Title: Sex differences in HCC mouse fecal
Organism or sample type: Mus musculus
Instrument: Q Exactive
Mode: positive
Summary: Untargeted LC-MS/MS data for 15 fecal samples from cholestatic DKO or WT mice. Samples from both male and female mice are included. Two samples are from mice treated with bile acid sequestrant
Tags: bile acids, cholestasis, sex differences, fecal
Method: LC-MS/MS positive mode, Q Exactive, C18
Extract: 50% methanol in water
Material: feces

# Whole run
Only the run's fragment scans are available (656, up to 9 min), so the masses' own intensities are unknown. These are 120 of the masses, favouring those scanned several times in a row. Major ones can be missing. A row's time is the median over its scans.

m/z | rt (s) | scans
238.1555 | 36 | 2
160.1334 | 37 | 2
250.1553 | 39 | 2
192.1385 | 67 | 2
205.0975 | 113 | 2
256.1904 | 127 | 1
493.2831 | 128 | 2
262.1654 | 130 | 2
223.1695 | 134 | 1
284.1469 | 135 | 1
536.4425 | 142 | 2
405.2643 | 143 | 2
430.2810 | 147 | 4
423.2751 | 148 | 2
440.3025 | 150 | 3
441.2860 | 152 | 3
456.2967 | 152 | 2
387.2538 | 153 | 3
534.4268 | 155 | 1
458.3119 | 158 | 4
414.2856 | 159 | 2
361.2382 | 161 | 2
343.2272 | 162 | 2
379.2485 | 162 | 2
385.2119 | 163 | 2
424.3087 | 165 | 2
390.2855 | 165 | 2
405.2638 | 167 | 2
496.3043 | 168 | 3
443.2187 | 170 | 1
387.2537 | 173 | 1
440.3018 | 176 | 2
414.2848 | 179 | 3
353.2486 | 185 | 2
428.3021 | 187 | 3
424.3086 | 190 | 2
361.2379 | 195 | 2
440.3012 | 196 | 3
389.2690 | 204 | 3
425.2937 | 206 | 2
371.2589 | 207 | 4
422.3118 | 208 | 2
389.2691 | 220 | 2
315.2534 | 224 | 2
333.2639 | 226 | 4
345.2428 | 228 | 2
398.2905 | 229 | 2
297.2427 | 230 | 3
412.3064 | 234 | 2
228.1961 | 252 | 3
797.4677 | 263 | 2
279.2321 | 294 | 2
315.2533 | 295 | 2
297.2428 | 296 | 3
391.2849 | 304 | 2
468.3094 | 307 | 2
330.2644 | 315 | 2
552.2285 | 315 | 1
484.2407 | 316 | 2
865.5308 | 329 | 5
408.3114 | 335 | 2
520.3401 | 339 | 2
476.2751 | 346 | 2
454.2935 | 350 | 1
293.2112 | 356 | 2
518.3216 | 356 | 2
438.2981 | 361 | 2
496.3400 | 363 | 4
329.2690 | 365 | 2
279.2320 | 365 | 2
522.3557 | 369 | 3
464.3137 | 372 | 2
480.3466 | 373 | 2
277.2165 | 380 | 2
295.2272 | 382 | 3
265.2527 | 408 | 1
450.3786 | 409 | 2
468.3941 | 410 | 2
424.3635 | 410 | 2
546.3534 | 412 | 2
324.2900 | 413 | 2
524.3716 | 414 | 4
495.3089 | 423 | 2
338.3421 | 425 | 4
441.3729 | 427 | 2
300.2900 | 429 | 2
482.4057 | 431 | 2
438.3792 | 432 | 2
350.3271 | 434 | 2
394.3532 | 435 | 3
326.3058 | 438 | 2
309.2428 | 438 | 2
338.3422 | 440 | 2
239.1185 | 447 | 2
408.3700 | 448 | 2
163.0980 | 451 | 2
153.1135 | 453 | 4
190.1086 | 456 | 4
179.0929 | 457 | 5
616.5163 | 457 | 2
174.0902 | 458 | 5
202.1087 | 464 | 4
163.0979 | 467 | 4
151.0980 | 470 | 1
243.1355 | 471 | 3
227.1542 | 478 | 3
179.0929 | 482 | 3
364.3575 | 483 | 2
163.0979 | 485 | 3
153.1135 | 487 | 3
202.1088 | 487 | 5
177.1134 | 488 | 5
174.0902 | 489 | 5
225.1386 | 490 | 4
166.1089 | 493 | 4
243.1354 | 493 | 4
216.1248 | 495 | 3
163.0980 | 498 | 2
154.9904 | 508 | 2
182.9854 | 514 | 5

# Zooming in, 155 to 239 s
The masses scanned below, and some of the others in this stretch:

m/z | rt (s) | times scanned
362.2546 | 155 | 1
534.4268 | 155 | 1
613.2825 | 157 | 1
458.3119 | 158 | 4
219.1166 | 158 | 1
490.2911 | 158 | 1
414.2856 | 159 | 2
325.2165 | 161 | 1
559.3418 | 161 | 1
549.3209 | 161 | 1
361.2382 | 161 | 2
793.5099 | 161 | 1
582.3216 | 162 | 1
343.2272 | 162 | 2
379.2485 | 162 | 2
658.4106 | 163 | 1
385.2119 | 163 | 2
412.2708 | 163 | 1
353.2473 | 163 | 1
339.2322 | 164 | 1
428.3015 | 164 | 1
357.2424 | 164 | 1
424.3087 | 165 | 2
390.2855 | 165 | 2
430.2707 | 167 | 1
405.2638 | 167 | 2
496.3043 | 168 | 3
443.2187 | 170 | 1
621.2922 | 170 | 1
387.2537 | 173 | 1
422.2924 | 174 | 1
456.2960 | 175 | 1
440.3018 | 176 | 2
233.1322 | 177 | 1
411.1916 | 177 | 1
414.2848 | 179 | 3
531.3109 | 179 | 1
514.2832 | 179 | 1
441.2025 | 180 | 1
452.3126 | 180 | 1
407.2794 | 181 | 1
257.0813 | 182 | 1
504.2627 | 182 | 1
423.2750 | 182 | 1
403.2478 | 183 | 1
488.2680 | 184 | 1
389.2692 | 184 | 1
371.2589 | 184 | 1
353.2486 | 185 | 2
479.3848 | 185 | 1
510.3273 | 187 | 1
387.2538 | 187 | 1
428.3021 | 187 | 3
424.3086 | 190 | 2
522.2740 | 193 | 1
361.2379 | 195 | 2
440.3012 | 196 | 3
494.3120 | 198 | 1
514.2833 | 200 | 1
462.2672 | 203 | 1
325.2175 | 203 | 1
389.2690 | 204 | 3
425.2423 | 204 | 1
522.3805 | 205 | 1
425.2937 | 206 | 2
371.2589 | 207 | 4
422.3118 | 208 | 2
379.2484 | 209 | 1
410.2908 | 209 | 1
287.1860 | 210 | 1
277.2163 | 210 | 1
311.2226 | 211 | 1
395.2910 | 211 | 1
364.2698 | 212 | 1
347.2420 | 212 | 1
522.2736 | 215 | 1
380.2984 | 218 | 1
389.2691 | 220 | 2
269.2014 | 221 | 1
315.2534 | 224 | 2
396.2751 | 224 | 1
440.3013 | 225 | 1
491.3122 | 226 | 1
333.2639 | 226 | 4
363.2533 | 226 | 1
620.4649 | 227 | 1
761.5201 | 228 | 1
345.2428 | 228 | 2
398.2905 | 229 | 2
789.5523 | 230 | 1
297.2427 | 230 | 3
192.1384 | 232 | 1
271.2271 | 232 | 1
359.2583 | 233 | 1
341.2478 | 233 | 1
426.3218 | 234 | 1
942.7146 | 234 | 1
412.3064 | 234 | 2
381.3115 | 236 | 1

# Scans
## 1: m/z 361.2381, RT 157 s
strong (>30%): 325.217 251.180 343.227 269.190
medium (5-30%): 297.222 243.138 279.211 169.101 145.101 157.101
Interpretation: The ion is C22H33O4+.
Peak assignments: 343.227 = C22H31O3+ loss of H2O | 325.217 = C22H29O2+ loss of 2 H2O | 297.222 = C21H29O+ loss of CH2O2 + H2O | 279.211 = C21H27+ | 269.190 = C19H25O+ loss of C3H8O3 | 251.180 = C19H23+ | 243.138 = C16H19O2+ loss of C6H14O2 | 169.101 = C13H13+ loss of C9H20O4 | 157.101 = C12H13+ | 145.101 = C11H13+

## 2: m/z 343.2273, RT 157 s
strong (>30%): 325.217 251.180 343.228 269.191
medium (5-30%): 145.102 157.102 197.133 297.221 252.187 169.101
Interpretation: The ion is C22H31O3+.
Peak assignments: 343.228 = C22H31O3+ precursor | 325.217 = C22H29O2+ loss of H2O | 297.221 = C21H29O+ loss of CH2O2 | 269.191 = C19H25O+ loss of C3H6O2 | 252.187 = C19H24+• | 251.180 = C19H23+ loss of C3H8O3 | 197.133 = C15H17+ loss of C7H14O3 | 169.101 = C13H13+ loss of C9H18O3 | 157.102 = C12H13+ loss of C10H18O3 | 145.102 = C11H13+ loss of C11H18O3

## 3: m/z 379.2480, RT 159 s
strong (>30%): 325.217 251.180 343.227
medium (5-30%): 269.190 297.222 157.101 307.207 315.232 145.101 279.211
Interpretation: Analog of 3a-7,12-diketo-cholanic-acid (CC(CCC(=O)O)C1CCC2C3C(=O)CC4CC(O)CCC4(C)C3CC(=O)C12C); mass difference -26.0157, -C2H2. So [M+H]+ of C22H34O5. The link is tentative.
Peak assignments: 343.227 = C22H31O3+ loss of 2 H2O | 325.217 = C22H29O2+ loss of 3 H2O | 315.232 = C21H31O2+ loss of CH2O2 + H2O | 307.207 = C22H27O+ | 297.222 = C21H29O+ | 279.211 = C21H27+ | 157.101 = C12H13+ | 145.101 = C11H13+

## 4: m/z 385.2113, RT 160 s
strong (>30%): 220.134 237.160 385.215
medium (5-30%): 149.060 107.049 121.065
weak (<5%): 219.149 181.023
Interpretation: The ion is C22H29N2O4+.
Peak assignments: 385.215 = C22H29N2O4+ precursor | 237.160 = C13H21N2O2+ loss of C9H8O2 | 220.134 = C13H18NO2+ loss of C9H11NO2 | 219.149 = C13H19N2O+ loss of C9H10O3 | 149.060 = C9H9O2+ | 121.065 = C8H9O+ | 107.049 = C7H7O+

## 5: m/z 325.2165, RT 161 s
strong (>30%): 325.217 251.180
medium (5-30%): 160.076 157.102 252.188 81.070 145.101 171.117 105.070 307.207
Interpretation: The ion is C22H29O2+.
Chance of each structure for C22H32O4 [M+H-2H2O]+: CC(C(=O)O)C1CCC2C3C=CC4=CC(O)CCC4(C)C3CC(O)C12C (in silico) (0.10) | not listed (0.90)
Peak assignments: 325.217 = C22H29O2+ precursor | 307.207 = C22H27O+ loss of H2O | 252.188 = C19H24+• | 251.180 = C19H23+ loss of C3H6O2 | 171.117 = C13H15+ loss of C9H14O2 | 157.102 = C12H13+ loss of C10H16O2 | 145.101 = C11H13+ loss of C11H16O2 | 105.070 = C8H9+ | 81.070 = C6H9+

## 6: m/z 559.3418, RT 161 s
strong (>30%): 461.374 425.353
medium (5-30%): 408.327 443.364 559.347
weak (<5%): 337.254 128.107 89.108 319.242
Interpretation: Ion C28H51N2O7S+, likely [M+H]+ of C28H50N2O7S; structure open.
Chance of each structure for C28H50N2O7S [M+H]+: CC(CCC(=O)NCCCCN)C1CCC2C3C(O)CC4CC(OS(=O)(=O)O)CCC4(C)C3CC(O)C12C (in silico) (0.17) | CC(CCC(=O)NCCCCN)C1CCC2C3C(O)CC4CC(O)CCC4(C)C3CC(OS(=O)(=O)O)C12C (in silico) (0.04) | CC(CCC(=O)NCCCCN)C1CCC2C3C(OS(=O)(=O)O)CC4CC(O)CCC4(C)C3CC(O)C12C (in silico) (0.03) | not listed (0.76)
Peak assignments: 559.347 = C28H51N2O7S+ precursor | 461.374 = C28H49N2O3+ loss of H2O4S | 337.254 = C16H37N2O3S+

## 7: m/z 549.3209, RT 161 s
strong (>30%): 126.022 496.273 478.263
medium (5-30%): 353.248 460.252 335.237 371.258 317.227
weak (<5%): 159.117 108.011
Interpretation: Ion C26H49N2O8S+, likely [M+NH4]+ of C26H45NO8S; structure open. Class: Steroids and steroid derivatives. This scan alone may not settle the call.
Peak assignments: 496.273 = C26H42NO6S+ loss of 2 H2O + NH3 | 478.263 = C26H40NO5S+ | 460.252 = C26H38NO4S+ | 371.258 = C24H35O3+ | 317.227 = C16H33N2O2S+ | 126.022 = C2H8NO3S+

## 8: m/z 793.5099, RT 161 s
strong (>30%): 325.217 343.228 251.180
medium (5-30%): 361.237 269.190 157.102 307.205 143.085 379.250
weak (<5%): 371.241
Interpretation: Best ion formula, uncertain: C44H73O12+.
Peak assignments: 379.250 = C22H35O5+ | 361.237 = C22H33O4+ | 343.228 = C22H31O3+ | 325.217 = C22H29O2+ | 307.205 = C22H27O+ | 269.190 = C19H25O+ | 251.180 = C19H23+ | 157.102 = C12H13+ | 143.085 = C11H11+

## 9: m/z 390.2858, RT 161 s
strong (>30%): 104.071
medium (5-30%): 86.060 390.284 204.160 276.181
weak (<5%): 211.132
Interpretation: Candidate ion formulas, none certain: C20H40NO6+, score 0.83. Under C20H40NO6+: peaks explained: 276.181 C13H26NO5+, 204.160 C10H22NO3+, 104.071 C4H10NO2+, 86.060 C4H8NO+.

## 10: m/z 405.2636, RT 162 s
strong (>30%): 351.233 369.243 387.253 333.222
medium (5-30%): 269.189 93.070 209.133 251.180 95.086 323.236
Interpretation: The ion is C24H37O5+. Class: Steroids and steroid derivatives. Possibly formed in the source.
Peak assignments: 387.253 = C24H35O4+ loss of H2O | 369.243 = C24H33O3+ loss of 2 H2O | 351.233 = C24H31O2+ loss of 3 H2O | 333.222 = C24H29O+ | 323.236 = C23H31O+ | 269.189 = C19H25O+ loss of C5H12O4 | 209.133 = C16H17+ | 95.086 = C7H11+ | 93.070 = C7H9+

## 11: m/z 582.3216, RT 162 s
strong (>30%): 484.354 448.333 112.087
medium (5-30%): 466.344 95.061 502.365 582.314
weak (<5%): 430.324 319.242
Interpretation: Small ions: 112.087 C5H10N3+, 95.061 C5H7N2+.

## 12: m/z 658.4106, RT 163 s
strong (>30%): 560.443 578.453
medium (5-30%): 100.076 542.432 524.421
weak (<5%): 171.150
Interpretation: Best ion formula, uncertain: C33H60N3O8S+.
Chance of each structure for C33H59N3O8S [M+H]+: CC(=O)NCCCCNCCCNC(=O)CCC(C)C1CCC2C3C(O)CC4CC(OS(=O)(=O)O)CCC4(C)C3CC(O)C12C (in silico) (0.08) | CC(=O)NCCCNCCCCNC(=O)CCC(C)C1CCC2C3C(O)CC4CC(OS(=O)(=O)O)CCC4(C)C3CC(O)C12C (in silico) (0.04) | CC(=O)NCCCCNCCCNC(=O)CCC(C)C1CCC2C3C(OS(=O)(=O)O)CC4CC(O)CCC4(C)C3CC(O)C12C (in silico) (0.03) | not listed (0.85)
Peak assignments: 578.453 = C33H60N3O5+ loss of SO3 | 560.443 = C33H58N3O4+ loss of H2O4S | 524.421 = C30H56N2O5+• | 100.076 = C5H10NO+

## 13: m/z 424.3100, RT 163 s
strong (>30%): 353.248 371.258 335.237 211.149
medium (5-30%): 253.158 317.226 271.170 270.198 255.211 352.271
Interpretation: Unknown.

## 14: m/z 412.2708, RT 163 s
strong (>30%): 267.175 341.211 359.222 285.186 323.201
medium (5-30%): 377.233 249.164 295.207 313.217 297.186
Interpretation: Best ion formula, uncertain: C22H38NO6+.
Peak assignments: 377.233 = C22H33O5+ loss of H2O + NH3 | 359.222 = C22H31O4+ loss of 2 H2O + NH3 | 341.211 = C22H29O3+ | 323.201 = C22H27O2+ | 313.217 = C21H29O2+ | 297.186 = C20H25O2+ | 295.207 = C21H27O+ | 285.186 = C19H25O2+ | 267.175 = C19H23O+ | 249.164 = C19H21+

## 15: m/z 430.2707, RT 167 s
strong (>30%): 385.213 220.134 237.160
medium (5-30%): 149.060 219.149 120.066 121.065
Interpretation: Candidate ion formulas, none certain: C24H36N3O4+, score 0.83. Top candidate: [M+H]+ of C24H35N3O4. Under C24H36N3O4+: fragments: 385.213 C22H29N2O4+, 237.160 C13H21N2O2+, 220.134 C13H18NO2+, 219.149 C13H19N2O+, 149.060 C9H9O2+, 121.065 C8H9O+, 120.066 C4H10NO3+. Mass differences fit C2H7N to 385.213.

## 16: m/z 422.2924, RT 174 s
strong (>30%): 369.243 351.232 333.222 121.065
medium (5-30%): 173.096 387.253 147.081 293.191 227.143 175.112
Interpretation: Ion C24H40NO5+, likely [M+NH4]+ of C24H36O5; structure open. Class: Steroids and steroid derivatives.
Chance of each structure for C24H36O5 [M+NH4]+: 7alpha,12alpha-dihydroxy-3-oxochol-4-en-24-oate, CC(CCC(=O)O)C1CCC2C3C(O)CC4=CC(=O)CCC4(C)C3CC(O)C12C (0.14) | not listed (0.86)
Peak assignments: 387.253 = C24H35O4+ loss of H2O + NH3 | 369.243 = C24H33O3+ loss of 2 H2O + NH3 | 351.232 = C24H31O2+ | 333.222 = C24H29O+ | 293.191 = C21H25O+ | 227.143 = C16H19O+ | 175.112 = C12H15O+ | 173.096 = C12H13O+ | 147.081 = C10H11O+ | 121.065 = C8H9O+

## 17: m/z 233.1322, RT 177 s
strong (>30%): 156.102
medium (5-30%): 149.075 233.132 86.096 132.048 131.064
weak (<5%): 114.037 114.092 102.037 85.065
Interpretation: Ion C10H21N2O2S+, likely [M+H]+ of C10H20N2O2S; structure open. Class: Carboxylic acids and derivatives.
Chance of each structure for C10H20N2O2S [M+H]+: CC(C)CC(=O)NCCC(=O)NCCS (in silico) (0.13) | not listed (0.87)
Peak assignments: 233.132 = C10H21N2O2S+ precursor | 156.102 = C8H14NO2+ loss of C2H7NS | 149.075 = C5H13N2OS+ loss of C5H8O | 132.048 = C5H10NOS+ loss of C5H11NO | 131.064 = C5H11N2S+ loss of C5H10O2 | 114.092 = C6H12NO+ loss of C4H9NOS | 114.037 = C5H8NS+ loss of C5H13NO2 | 102.037 = C4H8NS+ loss of C6H13NO2 | 86.096 = C5H12N+ loss of C5H9NO2S | 85.065 = C5H9O+ loss of C5H12N2OS

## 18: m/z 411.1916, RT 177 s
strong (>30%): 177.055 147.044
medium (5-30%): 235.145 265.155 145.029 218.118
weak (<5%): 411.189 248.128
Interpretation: [M+H]+ of C23H26N2O5, probably COc1cc(C=CC(=O)NCCCCNC(=O)C=Cc2ccc(O)cc2)ccc1O. Class: Cinnamic acids and derivatives.
Chance of each structure for C23H26N2O5 [M+H]+: COc1cc(C=CC(=O)NCCCCNC(=O)C=Cc2ccc(O)cc2)ccc1O (0.73) | Coumaroyl feruloylputrescine, COc1cc(C=CC(=O)N(CCCCN)C(=O)C=Cc2ccc(O)cc2)ccc1O (0.04) | not listed (0.23)
Peak assignments: 411.189 = C23H27N2O5+ precursor | 265.155 = C14H21N2O3+ loss of C9H6O2 | 235.145 = C13H19N2O2+ (piece *NCCCCNC(=O)C=Cc1ccc(O)cc1) | 218.118 = C13H16NO2+ (piece *CCCCNC(=O)C=Cc1ccc(O)cc1) | 177.055 = C10H9O3+ feruloyl acylium | 147.044 = C9H7O2+ coumaroyl acylium | 145.029 = C9H5O2+

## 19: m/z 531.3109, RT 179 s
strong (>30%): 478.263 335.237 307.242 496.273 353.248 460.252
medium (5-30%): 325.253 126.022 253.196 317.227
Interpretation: Tentatively CC(C=CC(=O)NCCS(=O)(=O)O)C1CCC2C3C(O)C(O)C4CC(O)CCC4(C)C3CCC12C (C26H43NO7S, [M+NH4]+).
Chance of each structure for C26H43NO7S [M+NH4]+: CC(C=CC(=O)NCCS(=O)(=O)O)C1CCC2C3C(O)C(O)C4CC(O)CCC4(C)C3CCC12C (0.60) | not listed (0.40)
Peak assignments: 496.273 = C26H42NO6S+ loss of H2O + NH3 | 478.263 = C26H40NO5S+ loss of 2 H2O + NH3 | 460.252 = C26H38NO4S+ | 325.253 = C23H33O+ | 253.196 = C19H25+ | 126.022 = C2H8NO3S+

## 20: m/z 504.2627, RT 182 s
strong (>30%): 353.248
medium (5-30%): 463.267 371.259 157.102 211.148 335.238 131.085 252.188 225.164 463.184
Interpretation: Best ion formula, uncertain: C24H42NO8S+.

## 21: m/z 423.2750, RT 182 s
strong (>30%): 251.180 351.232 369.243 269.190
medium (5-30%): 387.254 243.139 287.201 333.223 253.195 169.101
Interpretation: Ion C24H39O6+, likely [M+H]+ of C24H38O6; structure open. Class: Steroids and steroid derivatives.
Peak assignments: 387.254 = C24H35O4+ loss of 2 H2O | 369.243 = C24H33O3+ loss of 3 H2O | 351.232 = C24H31O2+ | 333.223 = C24H29O+ | 287.201 = C19H27O2+ loss of C5H12O4 | 169.101 = C13H13+

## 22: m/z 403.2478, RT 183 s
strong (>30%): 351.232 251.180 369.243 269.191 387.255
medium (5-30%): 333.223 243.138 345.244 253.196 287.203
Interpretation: Best ion formula, uncertain: C24H35O5+.
Peak assignments: 345.244 = C22H33O3+ loss of C2H2O2 | 269.191 = C19H25O+ loss of C5H10O4 | 253.196 = C19H25+ loss of C5H10O5 | 251.180 = C19H23+ loss of C5H12O5 | 243.138 = C16H19O2+ loss of C8H16O3

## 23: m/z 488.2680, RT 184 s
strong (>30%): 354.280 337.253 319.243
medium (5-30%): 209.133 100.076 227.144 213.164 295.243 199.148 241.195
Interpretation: Small ions: 100.076 C5H10NO+.

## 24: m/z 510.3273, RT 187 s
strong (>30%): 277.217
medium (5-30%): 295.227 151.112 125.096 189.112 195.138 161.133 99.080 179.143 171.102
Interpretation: Ion C24H48NO10+, likely [M+NH4]+ of C24H44O10; structure open.
Peak assignments: 277.217 = C18H29O2+ | 195.138 = C12H19O2+ | 189.112 = C9H17O4+ | 179.143 = C12H19O+ | 171.102 = C9H15O3+ | 161.133 = C12H17+ | 151.112 = C10H15O+ | 125.096 = C8H13O+ | 99.080 = C6H11O+

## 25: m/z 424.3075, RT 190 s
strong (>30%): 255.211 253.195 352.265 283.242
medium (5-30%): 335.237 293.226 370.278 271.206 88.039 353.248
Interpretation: Best ion formula, uncertain: C24H42NO5+. Some main peaks are unassigned, so the spectrum may be mixed.

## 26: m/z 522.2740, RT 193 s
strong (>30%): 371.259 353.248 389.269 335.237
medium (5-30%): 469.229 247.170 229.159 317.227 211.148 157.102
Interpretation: The ion is C24H44NO9S+.

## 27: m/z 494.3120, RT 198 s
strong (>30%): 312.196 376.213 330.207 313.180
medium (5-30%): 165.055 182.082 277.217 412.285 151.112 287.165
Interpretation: Ion C27H44NO7+, likely [M+H]+ of C27H43NO7; structure open.
Peak assignments: 412.285 = C26H38NO3+ | 376.213 = C21H30NO5+ loss of C6H14O2 | 330.207 = C20H28NO3+ loss of C7H16O4 | 287.165 = C18H23O3+ | 277.217 = C18H29O2+ | 182.082 = C9H12NO3+ | 165.055 = C9H9O3+ | 151.112 = C10H15O+

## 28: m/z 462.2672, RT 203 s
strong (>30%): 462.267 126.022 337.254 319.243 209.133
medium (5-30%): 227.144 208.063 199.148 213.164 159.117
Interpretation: Best ion formula, uncertain: C26H40NO4S+.
Peak assignments: 462.267 = C26H40NO4S+ precursor | 337.254 = C24H33O+ loss of C2H7NO3S | 319.243 = C24H31+ | 227.144 = C16H19O+ | 213.164 = C16H21+ | 209.133 = C16H17+ | 208.063 = C7H14NO4S+ | 199.148 = C15H19+ | 159.117 = C12H15+ | 126.022 = C2H8NO3S+

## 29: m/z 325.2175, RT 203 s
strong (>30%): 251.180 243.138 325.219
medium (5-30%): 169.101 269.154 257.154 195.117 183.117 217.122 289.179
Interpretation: Ion C22H29O2+, likely [M+H-2H2O]+ of C22H32O4; structure open.
Chance of each structure for C22H32O4 [M+H-2H2O]+: CCOC(=O)C1(C)CCCC2(C)c3ccc(C(C)(C)O)cc3C(O)CC12 (in silico) (0.13) | not listed (0.87)
Peak assignments: 325.219 = C22H29O2+ precursor | 269.154 = C18H21O2+ loss of C4H8 | 257.154 = C17H21O2+ loss of C5H8 | 251.180 = C19H23+ loss of C3H6O2 | 243.138 = C16H19O2+ loss of C6H10 | 217.122 = C14H17O2+ loss of C8H12 | 195.117 = C15H15+ loss of C7H14O2 | 183.117 = C14H15+ loss of C8H14O2 | 169.101 = C13H13+ loss of C9H16O2

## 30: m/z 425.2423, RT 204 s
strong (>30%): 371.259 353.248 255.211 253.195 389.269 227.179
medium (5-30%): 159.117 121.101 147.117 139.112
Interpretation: Small ions: 159.117 C12H15+, 147.117 C11H15+, 139.112 C9H15O+, 121.101 C9H13+.

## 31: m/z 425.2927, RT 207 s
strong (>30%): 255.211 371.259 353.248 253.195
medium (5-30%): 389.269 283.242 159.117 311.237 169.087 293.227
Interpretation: Small ions: 169.087 C9H13O3+, 159.117 C12H15+.

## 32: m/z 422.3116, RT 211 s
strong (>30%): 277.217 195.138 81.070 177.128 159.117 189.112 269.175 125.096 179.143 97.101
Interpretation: Probably MG 18:1;O3, C21H40O7, as [M+NH4]+.
Peak assignments: 277.217 = C18H29O2+ | 195.138 = C12H19O2+ | 189.112 = C9H17O4+ | 179.143 = C12H19O+ | 177.128 = C12H17O+ | 159.117 = C12H15+ | 125.096 = C8H13O+ | 97.101 = C7H13+ | 81.070 = C6H9+

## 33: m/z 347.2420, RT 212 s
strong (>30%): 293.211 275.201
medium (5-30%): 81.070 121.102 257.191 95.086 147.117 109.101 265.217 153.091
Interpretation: Ion C18H35O6+, likely [M+H]+ of C18H34O6; structure open. Class: Fatty Acyls.
Peak assignments: 293.211 = C18H29O3+ loss of 3 H2O | 275.201 = C18H27O2+ | 265.217 = C17H29O2+ | 257.191 = C18H25O+ | 153.091 = C9H13O2+ | 147.117 = C11H15+ | 121.102 = C9H13+ | 109.101 = C8H13+ | 95.086 = C7H11+ | 81.070 = C6H9+

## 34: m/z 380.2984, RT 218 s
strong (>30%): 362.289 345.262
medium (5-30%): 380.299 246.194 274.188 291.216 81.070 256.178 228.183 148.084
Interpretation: Candidate ion formulas, none certain: C23H42NOS+, score 0.31. Mass differences fit H2O to 362.289, H2O + NH3 to 345.262. Small ions: 81.070 C6H9+.

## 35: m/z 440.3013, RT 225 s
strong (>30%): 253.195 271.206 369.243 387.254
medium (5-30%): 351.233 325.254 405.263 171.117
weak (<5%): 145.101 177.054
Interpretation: Ion C24H42NO6+, likely [M+NH4]+ of C24H38O6; structure open. Some main peaks are unassigned, so the spectrum may be mixed.

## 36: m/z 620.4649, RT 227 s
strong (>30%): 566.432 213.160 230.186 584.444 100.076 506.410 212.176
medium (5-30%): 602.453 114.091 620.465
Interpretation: Best ion formula, uncertain: C35H62N3O6+.
Peak assignments: 620.465 = C35H62N3O6+ precursor | 602.453 = C35H60N3O5+ loss of H2O | 584.444 = C35H58N3O4+ loss of 2 H2O | 566.432 = C35H56N3O3+ loss of 3 H2O | 506.410 = C33H52N3O+ | 230.186 = C11H24N3O2+ | 213.160 = C11H21N2O2+ | 212.176 = C11H22N3O+ | 114.091 = C6H12NO+ | 100.076 = C5H10NO+

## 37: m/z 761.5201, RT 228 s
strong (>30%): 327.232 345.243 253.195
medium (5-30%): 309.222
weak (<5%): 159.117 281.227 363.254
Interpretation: Best ion formula, uncertain: C44H73O10+.
Peak assignments: 345.243 = C22H33O3+ | 327.232 = C22H31O2+ | 309.222 = C22H29O+ | 253.195 = C19H25+

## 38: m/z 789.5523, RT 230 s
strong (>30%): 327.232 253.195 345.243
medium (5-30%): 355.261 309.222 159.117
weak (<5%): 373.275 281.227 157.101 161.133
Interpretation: Best ion formula, uncertain: C46H77O10+. This scan alone may not settle the call.
Chance of each structure for C23H38O5 [2M+H]+: Norcholic acid, CC(CC(=O)O)C1CCC2C3C(O)CC4CC(O)CCC4(C)C3CC(O)C12C (0.26) | Noravicholic acid, CC(CC(=O)O)C1C(O)CC2C3C(O)CC4CC(O)CCC4(C)C3CCC21C (0.07) | not listed (0.67)
Peak assignments: 373.275 = C24H37O3+ | 345.243 = C22H33O3+ | 327.232 = C22H31O2+ | 309.222 = C22H29O+ | 281.227 = C21H29+ | 253.195 = C19H25+ | 159.117 = C12H15+

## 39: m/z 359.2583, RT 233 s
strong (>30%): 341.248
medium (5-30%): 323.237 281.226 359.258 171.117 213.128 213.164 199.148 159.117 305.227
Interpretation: The ion is C23H35O3+. Class: Steroids and steroid derivatives.
Peak assignments: 359.258 = C23H35O3+ precursor | 341.248 = C23H33O2+ loss of H2O | 323.237 = C23H31O+ loss of 2 H2O | 305.227 = C23H29+ loss of 3 H2O | 281.226 = C21H29+ loss of C2H6O3 | 213.164 = C16H21+ loss of C7H14O3 | 213.128 = C15H17O+ loss of C8H18O2 | 199.148 = C15H19+ loss of C8H16O3 | 171.117 = C13H15+ loss of C10H20O3 | 159.117 = C12H15+

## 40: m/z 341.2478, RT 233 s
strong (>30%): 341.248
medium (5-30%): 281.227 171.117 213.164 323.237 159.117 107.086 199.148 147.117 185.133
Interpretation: The ion is C23H33O2+. Class: Steroids and steroid derivatives.
Peak assignments: 341.248 = C23H33O2+ precursor | 323.237 = C23H31O+ loss of H2O | 281.227 = C21H29+ loss of C2H4O2 | 213.164 = C16H21+ loss of C7H12O2 | 199.148 = C15H19+ loss of C8H14O2 | 185.133 = C14H17+ loss of C9H16O2 | 171.117 = C13H15+ loss of C10H18O2 | 159.117 = C12H15+ loss of C11H18O2 | 147.117 = C11H15+ loss of C12H18O2 | 107.086 = C8H11+

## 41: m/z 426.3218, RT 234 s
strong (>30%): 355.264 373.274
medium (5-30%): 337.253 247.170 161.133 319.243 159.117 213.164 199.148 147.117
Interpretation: C24H40O5, seen as [M+NH4]+. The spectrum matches cholic acid, CC(CCC(=O)O)C1CCC2C3C(O)CC4CC(O)CCC4(C)C3CC(O)C12C (MSI level 2).
Peak assignments: 373.274 = C24H37O3+ loss of 2 H2O + NH3 | 355.264 = C24H35O2+ | 337.253 = C24H33O+ | 213.164 = C16H21+ | 199.148 = C15H19+ | 161.133 = C12H17+ | 159.117 = C12H15+ | 147.117 = C11H15+

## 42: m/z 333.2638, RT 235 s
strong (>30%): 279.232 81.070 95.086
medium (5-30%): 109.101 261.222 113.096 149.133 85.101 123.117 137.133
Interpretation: Level 3: related to FA 18:1;O2, with +H2O (+18.0106 Da). Ion formula C18H37O5+. Most simply water added: a hydrated form, or a less dehydrated ion of the same compound, position undetermined. The link is tentative.
Peak assignments: 279.232 = C18H31O2+ loss of 3 H2O | 261.222 = C18H29O+ | 149.133 = C11H17+ | 137.133 = C10H17+ | 123.117 = C9H15+ | 113.096 = C7H13O+ | 109.101 = C8H13+ | 95.086 = C7H11+ | 85.101 = C6H13+ | 81.070 = C6H9+

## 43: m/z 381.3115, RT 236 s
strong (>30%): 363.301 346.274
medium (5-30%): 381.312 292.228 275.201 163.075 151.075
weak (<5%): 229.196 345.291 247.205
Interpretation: The ion is C22H41N2O3+.
Peak assignments: 381.312 = C22H41N2O3+ precursor | 363.301 = C22H39N2O2+ loss of H2O | 346.274 = C22H36NO2+ loss of H2O + NH3 | 345.291 = C22H37N2O+ loss of 2 H2O | 292.228 = C18H30NO2+ loss of C4H11NO | 247.205 = C17H27O+ loss of C5H14N2O2 | 163.075 = C10H11O2+ | 151.075 = C9H11O2+

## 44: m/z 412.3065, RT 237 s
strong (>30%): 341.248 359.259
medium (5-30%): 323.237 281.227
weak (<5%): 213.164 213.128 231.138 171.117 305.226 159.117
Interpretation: Tentatively Norcholic acid, CC(CC(=O)O)C1CCC2C3C(O)CC4CC(O)CCC4(C)C3CC(O)C12C (C23H38O5, [M+NH4]+). Class: Steroids and steroid derivatives.
Chance of each structure for C23H38O5 [M+NH4]+: Norcholic acid, CC(CC(=O)O)C1CCC2C3C(O)CC4CC(O)CCC4(C)C3CC(O)C12C (0.53) | CC(CCC(=O)O)C1CCC2C1C(O)CC1C2C(O)CC2CC(O)CCC21C (0.08) | CC(CCC(=O)O)C1CCC2C3C(O)CC4CC(O)CCC4C3CC(O)C12C (0.05) | Noravicholic acid, CC(CC(=O)O)C1C(O)CC2C3C(O)CC4CC(O)CCC4(C)C3CCC21C (0.04) | CC(CCC(=O)O)C1C(O)CC2C1CCC1C2C(O)CC2CC(O)CCC21C (0.04) | not listed (0.26)
Peak assignments: 359.259 = C23H35O3+ loss of 2 H2O + NH3 | 341.248 = C23H33O2+ | 323.237 = C23H31O+ | 281.227 = C21H29+ | 213.164 = C16H21+ | 213.128 = C15H17O+

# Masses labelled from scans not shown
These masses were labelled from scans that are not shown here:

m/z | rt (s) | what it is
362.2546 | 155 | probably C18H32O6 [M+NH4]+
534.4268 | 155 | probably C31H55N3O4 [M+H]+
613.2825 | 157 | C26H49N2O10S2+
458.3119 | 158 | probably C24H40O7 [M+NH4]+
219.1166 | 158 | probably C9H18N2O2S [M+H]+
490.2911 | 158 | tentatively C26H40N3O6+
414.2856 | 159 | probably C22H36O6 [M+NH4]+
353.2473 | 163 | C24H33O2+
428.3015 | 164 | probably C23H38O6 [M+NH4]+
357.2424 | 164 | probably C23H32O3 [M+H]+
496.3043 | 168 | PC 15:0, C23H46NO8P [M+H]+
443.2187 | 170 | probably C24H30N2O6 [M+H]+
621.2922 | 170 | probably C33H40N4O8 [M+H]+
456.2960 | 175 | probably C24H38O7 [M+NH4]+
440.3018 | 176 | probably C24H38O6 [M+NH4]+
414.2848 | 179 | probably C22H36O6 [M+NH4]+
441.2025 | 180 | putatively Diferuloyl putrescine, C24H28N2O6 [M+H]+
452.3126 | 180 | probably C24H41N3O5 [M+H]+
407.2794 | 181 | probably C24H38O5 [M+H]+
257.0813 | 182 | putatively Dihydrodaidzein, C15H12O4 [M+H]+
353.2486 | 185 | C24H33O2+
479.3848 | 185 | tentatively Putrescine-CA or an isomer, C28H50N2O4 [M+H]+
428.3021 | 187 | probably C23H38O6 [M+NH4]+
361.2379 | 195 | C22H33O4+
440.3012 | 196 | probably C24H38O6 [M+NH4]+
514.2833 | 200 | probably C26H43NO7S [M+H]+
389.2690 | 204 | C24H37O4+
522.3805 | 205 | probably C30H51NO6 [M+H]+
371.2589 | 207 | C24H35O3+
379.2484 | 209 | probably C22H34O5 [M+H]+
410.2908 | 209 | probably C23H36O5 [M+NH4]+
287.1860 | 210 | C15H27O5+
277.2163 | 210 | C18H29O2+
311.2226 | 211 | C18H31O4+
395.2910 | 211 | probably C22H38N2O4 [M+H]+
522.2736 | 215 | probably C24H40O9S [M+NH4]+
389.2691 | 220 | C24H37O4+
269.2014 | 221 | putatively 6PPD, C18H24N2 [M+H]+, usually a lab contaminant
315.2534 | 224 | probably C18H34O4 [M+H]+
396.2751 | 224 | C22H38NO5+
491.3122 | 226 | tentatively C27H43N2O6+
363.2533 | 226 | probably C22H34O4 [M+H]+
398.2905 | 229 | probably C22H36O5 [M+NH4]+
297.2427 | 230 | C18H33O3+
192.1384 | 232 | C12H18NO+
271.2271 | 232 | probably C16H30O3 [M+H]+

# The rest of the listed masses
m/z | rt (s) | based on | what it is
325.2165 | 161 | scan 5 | C22H29O2+
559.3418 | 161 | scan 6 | probably C28H50N2O7S [M+H]+
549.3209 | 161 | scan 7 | probably C26H45NO8S [M+NH4]+
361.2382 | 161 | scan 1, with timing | probably [M+H-H2O]+ of the molecule that gives 379.2485 (C22H34O5)
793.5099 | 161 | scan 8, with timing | probably [2M+H]+ of the molecule that gives 414.2856 (C22H36O6)
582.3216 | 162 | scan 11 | unknown
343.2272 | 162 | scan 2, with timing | probably [M+H-2H2O]+ of the molecule that gives 379.2485 (C22H34O5)
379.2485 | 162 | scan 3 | probably C22H34O5 [M+H]+
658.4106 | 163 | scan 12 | tentatively C33H60N3O8S+
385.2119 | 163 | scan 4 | C22H29N2O4+
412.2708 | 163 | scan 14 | tentatively C22H38NO6+
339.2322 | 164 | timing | probably [M+H-H2O]+ of the molecule that gives 357.2424 (C23H32O3)
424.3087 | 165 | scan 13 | unknown
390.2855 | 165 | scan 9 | unknown
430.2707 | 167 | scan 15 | unknown
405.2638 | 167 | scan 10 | C24H37O5+
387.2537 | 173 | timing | probably [M+H-2H2O]+ of the molecule that gives 440.3018 (C24H38O6)
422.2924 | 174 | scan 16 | probably C24H36O5 [M+NH4]+
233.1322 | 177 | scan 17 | probably C10H20N2O2S [M+H]+
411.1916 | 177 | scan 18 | likely COc1cc(C=CC(=O)NCCCCNC(=O)C=Cc2ccc(O)cc2)ccc1O, C23H26N2O5 [M+H]+
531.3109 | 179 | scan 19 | tentatively CC(C=CC(=O)NCCS(=O)(=O)O)C1CCC2C3C(O)C(O)C4CC(O)CCC4(C)C3CCC12C, C26H43NO7S [M+NH4]+
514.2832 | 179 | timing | probably [M+H]+ of the molecule that gives 531.3109 (C26H43NO7S)
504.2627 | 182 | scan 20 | tentatively C24H42NO8S+
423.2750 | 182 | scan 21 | probably C24H38O6 [M+H]+
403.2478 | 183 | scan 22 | tentatively C24H35O5+
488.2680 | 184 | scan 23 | unknown
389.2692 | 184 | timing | probably [M+H-H2O]+ of the molecule that gives 407.2794 (C24H38O5)
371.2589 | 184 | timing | probably [M+H-2H2O]+ of the molecule that gives 407.2794 (C24H38O5)
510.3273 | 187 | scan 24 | probably C24H44O10 [M+NH4]+
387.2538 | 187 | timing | probably [M+H-2H2O]+ of the molecule that gives 423.2750 (C24H38O6)
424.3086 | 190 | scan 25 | tentatively C24H42NO5+ (the spectrum may be mixed)
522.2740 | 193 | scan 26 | probably C24H44NO9S+
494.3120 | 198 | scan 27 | probably C27H43NO7 [M+H]+
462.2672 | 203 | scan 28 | tentatively C26H40NO4S+
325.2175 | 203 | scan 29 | probably C22H32O4 [M+H-2H2O]+
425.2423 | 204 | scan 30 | unknown
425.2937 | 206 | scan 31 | unknown
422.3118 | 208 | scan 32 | likely MG 18:1;O3, C21H40O7 [M+NH4]+
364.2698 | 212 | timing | probably [M+NH4]+ of the molecule that gives 347.2420 (C18H34O6)
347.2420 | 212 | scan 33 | probably C18H34O6 [M+H]+
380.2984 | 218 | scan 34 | unknown
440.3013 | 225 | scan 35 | probably C24H38O6 [M+NH4]+ (the spectrum may be mixed)
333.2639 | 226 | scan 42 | C18H37O5+
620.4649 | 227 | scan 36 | tentatively C35H62N3O6+
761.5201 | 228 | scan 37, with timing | probably [2M+H]+ of the molecule that gives 398.2905 (C22H36O5)
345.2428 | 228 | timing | probably [M+H-H2O]+ of the molecule that gives 363.2533 (C22H34O4)
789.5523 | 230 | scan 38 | tentatively C46H77O10+
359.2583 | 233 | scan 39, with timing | probably [M+H-2H2O]+ of the molecule that gives 412.3064 (tentatively Norcholic acid)
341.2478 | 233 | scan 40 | C23H33O2+
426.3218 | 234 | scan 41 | putatively cholic acid, C24H40O5 [M+NH4]+
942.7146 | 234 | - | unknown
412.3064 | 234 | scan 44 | tentatively Norcholic acid, C23H38O5 [M+NH4]+
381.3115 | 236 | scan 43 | C22H41N2O3+

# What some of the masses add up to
- At 159 s, 2 masses probably come from one molecule, C22H36O6: 414.2856 [M+NH4]+ and 793.5099 [2M+H]+.
- At 162 s, 3 masses probably come from one molecule, C22H34O5: 379.2485 [M+H]+, 361.2382 [M+H-H2O]+ and 343.2272 [M+H-2H2O]+.
- At 164 s, 2 masses probably come from one molecule, C23H32O3: 357.2424 [M+H]+ and 339.2322 [M+H-H2O]+.
- At 176 s, 2 masses probably come from one molecule, C24H38O6: 440.3018 [M+NH4]+ and 387.2537 [M+H-2H2O]+.
- At 179 s, 2 masses probably come from one molecule, tentatively CC(C=CC(=O)NCCS(=O)(=O)O)C1CCC2C3C(O)C(O)C4CC(O)CCC4(C)C3CCC12C (C26H43NO7S): 531.3109 [M+NH4]+ and 514.2832 [M+H]+.
- At 181 s, 3 masses probably come from one molecule, C24H38O5: 407.2794 [M+H]+, 389.2692 [M+H-H2O]+ and 371.2589 [M+H-2H2O]+.
- At 182 s, 2 masses probably come from one molecule, C24H38O6: 423.2750 [M+H]+ and 387.2538 [M+H-2H2O]+.
- At 212 s, 2 masses probably come from one molecule, C18H34O6: 347.2420 [M+H]+ and 364.2698 [M+NH4]+.
- At 226 s, 2 masses probably come from one molecule, C22H34O4: 363.2533 [M+H]+ and 345.2428 [M+H-H2O]+.
- At 229 s, 2 masses probably come from one molecule, C22H36O5: 398.2905 [M+NH4]+ and 761.5201 [2M+H]+.
- At 234 s, 2 masses probably come from one molecule, tentatively Norcholic acid (C23H38O5): 412.3064 [M+NH4]+ and 359.2583 [M+H-2H2O]+.